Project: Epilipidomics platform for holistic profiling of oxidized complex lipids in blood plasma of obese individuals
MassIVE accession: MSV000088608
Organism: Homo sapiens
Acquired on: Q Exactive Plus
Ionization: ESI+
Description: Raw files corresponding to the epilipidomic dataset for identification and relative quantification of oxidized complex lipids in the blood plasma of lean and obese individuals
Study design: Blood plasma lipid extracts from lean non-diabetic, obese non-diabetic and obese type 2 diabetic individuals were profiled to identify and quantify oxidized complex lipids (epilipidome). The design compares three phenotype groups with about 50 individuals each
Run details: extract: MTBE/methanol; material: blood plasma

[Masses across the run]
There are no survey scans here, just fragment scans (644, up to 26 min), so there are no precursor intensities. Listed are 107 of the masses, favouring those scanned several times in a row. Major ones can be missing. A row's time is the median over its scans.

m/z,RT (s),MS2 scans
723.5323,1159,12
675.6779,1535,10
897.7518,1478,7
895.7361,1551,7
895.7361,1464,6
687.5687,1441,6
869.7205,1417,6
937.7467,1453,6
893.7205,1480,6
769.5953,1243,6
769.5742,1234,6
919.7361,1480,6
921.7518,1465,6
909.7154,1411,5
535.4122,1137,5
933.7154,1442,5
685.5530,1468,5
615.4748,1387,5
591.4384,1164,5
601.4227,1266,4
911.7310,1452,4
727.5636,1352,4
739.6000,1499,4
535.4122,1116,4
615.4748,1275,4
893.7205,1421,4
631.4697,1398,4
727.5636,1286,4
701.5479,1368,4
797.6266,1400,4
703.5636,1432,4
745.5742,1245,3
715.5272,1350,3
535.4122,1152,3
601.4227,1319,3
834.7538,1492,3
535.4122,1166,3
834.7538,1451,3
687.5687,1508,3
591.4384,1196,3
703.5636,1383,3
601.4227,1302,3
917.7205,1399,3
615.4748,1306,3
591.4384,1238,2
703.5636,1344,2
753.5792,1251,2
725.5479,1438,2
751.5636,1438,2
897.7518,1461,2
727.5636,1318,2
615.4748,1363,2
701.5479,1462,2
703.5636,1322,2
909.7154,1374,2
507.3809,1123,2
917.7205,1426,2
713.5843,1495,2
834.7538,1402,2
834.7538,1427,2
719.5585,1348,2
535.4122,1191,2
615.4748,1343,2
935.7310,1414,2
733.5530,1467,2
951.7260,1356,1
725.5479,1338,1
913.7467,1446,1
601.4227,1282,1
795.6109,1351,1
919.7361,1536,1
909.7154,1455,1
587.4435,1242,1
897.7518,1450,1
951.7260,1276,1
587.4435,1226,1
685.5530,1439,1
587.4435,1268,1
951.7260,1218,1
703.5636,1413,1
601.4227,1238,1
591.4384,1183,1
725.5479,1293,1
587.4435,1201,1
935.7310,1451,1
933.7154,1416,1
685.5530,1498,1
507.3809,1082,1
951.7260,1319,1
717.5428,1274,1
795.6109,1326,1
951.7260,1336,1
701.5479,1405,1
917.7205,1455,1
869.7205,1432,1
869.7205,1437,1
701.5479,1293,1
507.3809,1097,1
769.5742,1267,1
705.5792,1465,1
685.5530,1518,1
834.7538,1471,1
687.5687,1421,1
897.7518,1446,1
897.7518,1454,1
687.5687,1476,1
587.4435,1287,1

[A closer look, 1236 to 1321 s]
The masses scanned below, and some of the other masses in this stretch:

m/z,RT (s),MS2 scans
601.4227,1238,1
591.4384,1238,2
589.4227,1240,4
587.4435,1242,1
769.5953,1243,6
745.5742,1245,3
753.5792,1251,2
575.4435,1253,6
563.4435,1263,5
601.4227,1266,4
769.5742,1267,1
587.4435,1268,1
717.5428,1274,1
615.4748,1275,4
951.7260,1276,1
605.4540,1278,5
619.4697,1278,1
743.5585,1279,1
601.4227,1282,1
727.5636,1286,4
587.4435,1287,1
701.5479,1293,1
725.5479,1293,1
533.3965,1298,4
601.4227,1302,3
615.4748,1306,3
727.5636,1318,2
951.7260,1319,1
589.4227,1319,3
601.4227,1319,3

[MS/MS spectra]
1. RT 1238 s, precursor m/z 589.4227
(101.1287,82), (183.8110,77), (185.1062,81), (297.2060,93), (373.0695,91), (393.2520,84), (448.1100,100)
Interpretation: Best ion formula, uncertain: C32H62O7P+. This scan alone may not settle the call.

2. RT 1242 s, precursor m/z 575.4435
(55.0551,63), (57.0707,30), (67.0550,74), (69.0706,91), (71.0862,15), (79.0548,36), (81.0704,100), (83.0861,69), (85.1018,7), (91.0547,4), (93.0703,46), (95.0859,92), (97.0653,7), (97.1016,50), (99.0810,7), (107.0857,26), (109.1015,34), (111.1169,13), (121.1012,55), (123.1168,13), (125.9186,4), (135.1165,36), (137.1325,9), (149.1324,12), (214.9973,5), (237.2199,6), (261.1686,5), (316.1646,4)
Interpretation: By mass alone: 121.1012 C9H13+, 111.1169 C8H15+, 109.1015 C8H13+, 107.0857 C8H11+, 99.0810 C6H11O+, 97.1016 C7H13+, 97.0653 C6H9O+, 95.0859 C7H11+, 93.0703 C7H9+, 85.1018 C6H13+, 83.0861 C6H11+, 81.0704 C6H9+, 79.0548 C6H7+, 71.0862 C5H11+, 69.0706 C5H9+, 67.0550 C5H7+. Ranked ion formulas (unconfirmed): C32H64O6P+, score 0.45. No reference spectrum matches.

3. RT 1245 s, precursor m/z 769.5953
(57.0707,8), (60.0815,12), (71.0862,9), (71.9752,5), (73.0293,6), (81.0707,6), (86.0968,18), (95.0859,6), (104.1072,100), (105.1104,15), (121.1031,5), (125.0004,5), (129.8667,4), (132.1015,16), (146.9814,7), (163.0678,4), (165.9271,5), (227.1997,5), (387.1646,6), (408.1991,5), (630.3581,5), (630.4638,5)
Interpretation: By mass alone: 104.1072 C5H14NO+, 95.0859 C7H11+, 86.0968 C5H12N+, 71.0862 C5H11+. No formula scored well. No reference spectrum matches.

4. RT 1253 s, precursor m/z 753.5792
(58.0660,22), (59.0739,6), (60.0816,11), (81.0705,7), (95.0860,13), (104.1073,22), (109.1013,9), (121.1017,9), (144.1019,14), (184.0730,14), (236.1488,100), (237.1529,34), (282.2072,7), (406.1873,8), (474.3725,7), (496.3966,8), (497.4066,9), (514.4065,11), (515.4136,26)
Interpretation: By mass alone: 121.1017 C9H13+, 109.1013 C8H13+, 104.1073 C5H14NO+, 95.0860 C7H11+, 81.0705 C6H9+. No formula scored well. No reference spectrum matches.

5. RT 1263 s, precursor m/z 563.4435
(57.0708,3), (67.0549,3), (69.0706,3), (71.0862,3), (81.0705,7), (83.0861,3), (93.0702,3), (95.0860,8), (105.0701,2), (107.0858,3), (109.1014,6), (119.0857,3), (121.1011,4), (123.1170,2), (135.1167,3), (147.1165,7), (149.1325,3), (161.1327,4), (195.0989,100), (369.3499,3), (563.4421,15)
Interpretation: Best ion formula, uncertain: C36H60NaO3+.

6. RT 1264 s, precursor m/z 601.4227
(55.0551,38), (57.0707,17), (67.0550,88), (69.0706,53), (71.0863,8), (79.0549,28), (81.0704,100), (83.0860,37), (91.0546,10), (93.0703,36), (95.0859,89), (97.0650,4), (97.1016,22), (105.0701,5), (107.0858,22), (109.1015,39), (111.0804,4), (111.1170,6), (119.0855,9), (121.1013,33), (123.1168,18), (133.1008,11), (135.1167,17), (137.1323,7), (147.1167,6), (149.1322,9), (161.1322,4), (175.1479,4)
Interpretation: Ranked ion formulas (unconfirmed): C33H62O7P+, score 0.57. Top candidate: [M+H]+ of C33H61O7P. Under C33H62O7P+: assigned product ions: 161.1322 C12H17+, 149.1322 C11H17+, 147.1167 C11H15+, 137.1323 C10H17+, 135.1167 C10H15+, 133.1008 C10H13+, 123.1168 C9H15+, 121.1013 C9H13+, 119.0855 C9H11+, 111.1170 C8H15+, 111.0804 C7H11O+, 109.1015 C8H13+, 107.0858 C8H11+, 105.0701 C8H9+, 97.1016 C7H13+, 97.0650 C6H9O+, 95.0859 C7H11+, 93.0703 C7H9+, 91.0546 C7H7+, 83.0860 C6H11+, 81.0704 C6H9+, 79.0549 C6H7+, 71.0863 C5H11+, 69.0706 C5H9+, 67.0550 C5H7+, 57.0707 C4H9+, 55.0551 C4H7+. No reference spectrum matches.

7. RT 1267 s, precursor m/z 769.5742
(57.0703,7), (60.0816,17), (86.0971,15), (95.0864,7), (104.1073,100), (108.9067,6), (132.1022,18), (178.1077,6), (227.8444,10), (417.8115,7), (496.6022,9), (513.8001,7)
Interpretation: By mass alone: 132.1022 C6H14NO2+, 104.1073 C5H14NO+, 86.0971 C5H12N+, 57.0703 C4H9+. No formula scored well. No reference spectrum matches.

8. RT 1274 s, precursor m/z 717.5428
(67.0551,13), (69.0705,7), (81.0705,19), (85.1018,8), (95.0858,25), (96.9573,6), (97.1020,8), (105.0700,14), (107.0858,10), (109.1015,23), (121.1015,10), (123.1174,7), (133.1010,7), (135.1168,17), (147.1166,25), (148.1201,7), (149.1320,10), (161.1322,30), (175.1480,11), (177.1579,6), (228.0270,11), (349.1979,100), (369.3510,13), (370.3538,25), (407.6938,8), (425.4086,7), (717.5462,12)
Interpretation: By mass alone: 123.1174 C9H15+, 121.1015 C9H13+, 109.1015 C8H13+, 107.0858 C8H11+, 105.0700 C8H9+, 97.1020 C7H13+, 95.0858 C7H11+, 85.1018 C6H13+, 81.0705 C6H9+, 69.0705 C5H9+. No formula scored well. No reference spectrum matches.

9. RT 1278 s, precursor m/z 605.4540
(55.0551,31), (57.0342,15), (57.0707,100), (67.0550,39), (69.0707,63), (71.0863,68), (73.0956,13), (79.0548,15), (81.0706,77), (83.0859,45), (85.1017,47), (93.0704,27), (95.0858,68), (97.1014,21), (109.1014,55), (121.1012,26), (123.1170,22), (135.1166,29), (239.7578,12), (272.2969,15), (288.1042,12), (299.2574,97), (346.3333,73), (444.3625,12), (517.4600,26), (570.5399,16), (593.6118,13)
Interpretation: By mass alone: 123.1170 C9H15+, 109.1014 C8H13+, 97.1014 C7H13+, 95.0858 C7H11+, 93.0704 C7H9+, 85.1017 C6H13+, 83.0859 C6H11+, 81.0706 C6H9+, 79.0548 C6H7+, 71.0863 C5H11+. No formula scored well. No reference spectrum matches.

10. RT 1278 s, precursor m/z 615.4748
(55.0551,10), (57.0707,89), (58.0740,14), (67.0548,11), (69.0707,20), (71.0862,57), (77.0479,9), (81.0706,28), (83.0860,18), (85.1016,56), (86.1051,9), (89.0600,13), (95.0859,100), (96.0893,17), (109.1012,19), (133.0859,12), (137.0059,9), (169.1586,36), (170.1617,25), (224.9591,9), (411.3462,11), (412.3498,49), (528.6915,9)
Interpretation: By mass alone: 109.1012 C8H13+, 95.0859 C7H11+, 89.0600 C4H9O2+, 85.1016 C6H13+, 83.0860 C6H11+, 81.0706 C6H9+, 71.0862 C5H11+, 67.0548 C5H7+. No formula scored well. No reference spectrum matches.

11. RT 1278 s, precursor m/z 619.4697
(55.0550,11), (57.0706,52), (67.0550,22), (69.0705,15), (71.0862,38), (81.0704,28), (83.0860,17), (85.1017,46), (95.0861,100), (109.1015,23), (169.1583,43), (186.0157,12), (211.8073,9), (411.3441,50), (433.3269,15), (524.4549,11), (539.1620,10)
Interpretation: By mass alone: 109.1015 C8H13+, 95.0861 C7H11+, 85.1017 C6H13+, 83.0860 C6H11+, 81.0704 C6H9+, 71.0862 C5H11+, 69.0705 C5H9+. No formula scored well. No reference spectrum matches.

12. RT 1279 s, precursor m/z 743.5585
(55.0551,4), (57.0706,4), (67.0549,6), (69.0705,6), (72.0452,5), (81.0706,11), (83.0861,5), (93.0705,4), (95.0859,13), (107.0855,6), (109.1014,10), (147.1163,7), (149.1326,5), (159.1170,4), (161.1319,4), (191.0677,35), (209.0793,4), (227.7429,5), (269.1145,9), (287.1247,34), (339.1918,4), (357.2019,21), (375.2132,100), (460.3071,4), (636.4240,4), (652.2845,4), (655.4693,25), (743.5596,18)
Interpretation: Best ion formula, uncertain: C47H76NaO5+.

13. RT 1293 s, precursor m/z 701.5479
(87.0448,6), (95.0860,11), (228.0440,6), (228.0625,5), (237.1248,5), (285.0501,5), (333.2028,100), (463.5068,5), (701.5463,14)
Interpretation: By mass alone: 95.0860 C7H11+, 87.0448 C4H7O2+. No formula scored well. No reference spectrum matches.

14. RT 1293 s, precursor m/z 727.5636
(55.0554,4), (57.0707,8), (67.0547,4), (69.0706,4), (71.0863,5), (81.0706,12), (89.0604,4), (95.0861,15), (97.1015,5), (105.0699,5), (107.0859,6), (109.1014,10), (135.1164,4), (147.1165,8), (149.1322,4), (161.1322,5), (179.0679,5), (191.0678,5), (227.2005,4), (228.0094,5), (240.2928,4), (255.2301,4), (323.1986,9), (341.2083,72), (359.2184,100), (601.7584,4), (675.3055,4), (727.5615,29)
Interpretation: Best ion formula, uncertain: C47H76NaO4+.

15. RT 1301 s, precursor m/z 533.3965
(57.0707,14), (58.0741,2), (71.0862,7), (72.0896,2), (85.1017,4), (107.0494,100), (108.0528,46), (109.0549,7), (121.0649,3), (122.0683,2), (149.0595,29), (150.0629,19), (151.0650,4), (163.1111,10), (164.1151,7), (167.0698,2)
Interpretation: By mass alone: 107.0494 C7H7O+, 71.0862 C5H11+. No formula scored well. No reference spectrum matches.

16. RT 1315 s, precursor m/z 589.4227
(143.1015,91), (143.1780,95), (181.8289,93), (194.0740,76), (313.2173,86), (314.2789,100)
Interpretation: Best ion formula, uncertain: C32H62O7P+. This scan alone may not settle the call.

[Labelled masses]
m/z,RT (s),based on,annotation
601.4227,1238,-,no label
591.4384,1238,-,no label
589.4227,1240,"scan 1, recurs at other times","tentatively C32H62O7P+ (perhaps background, or a peak's tail)"
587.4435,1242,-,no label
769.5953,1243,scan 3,no label
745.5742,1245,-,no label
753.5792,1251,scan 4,no label
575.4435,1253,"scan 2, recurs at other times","no label (perhaps background, or a peak's tail)"
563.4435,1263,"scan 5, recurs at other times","tentatively C36H60NaO3+ (perhaps background, or a peak's tail)"
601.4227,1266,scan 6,no label
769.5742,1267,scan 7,no label
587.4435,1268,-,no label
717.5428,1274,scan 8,no label
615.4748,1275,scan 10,no label
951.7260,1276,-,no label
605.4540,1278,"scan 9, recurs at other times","no label (perhaps background, or a peak's tail)"
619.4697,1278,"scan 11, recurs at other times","no label (perhaps background, or a peak's tail)"
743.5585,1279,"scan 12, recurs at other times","tentatively C47H76NaO5+ (perhaps background, or a peak's tail)"
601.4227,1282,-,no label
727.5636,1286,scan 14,tentatively C47H76NaO4+
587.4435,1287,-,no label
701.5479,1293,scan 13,no label
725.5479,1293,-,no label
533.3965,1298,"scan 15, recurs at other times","no label (perhaps background, or a peak's tail)"
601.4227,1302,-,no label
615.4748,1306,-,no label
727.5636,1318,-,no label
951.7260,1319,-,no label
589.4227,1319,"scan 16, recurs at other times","tentatively C32H62O7P+ (perhaps background, or a peak's tail)"
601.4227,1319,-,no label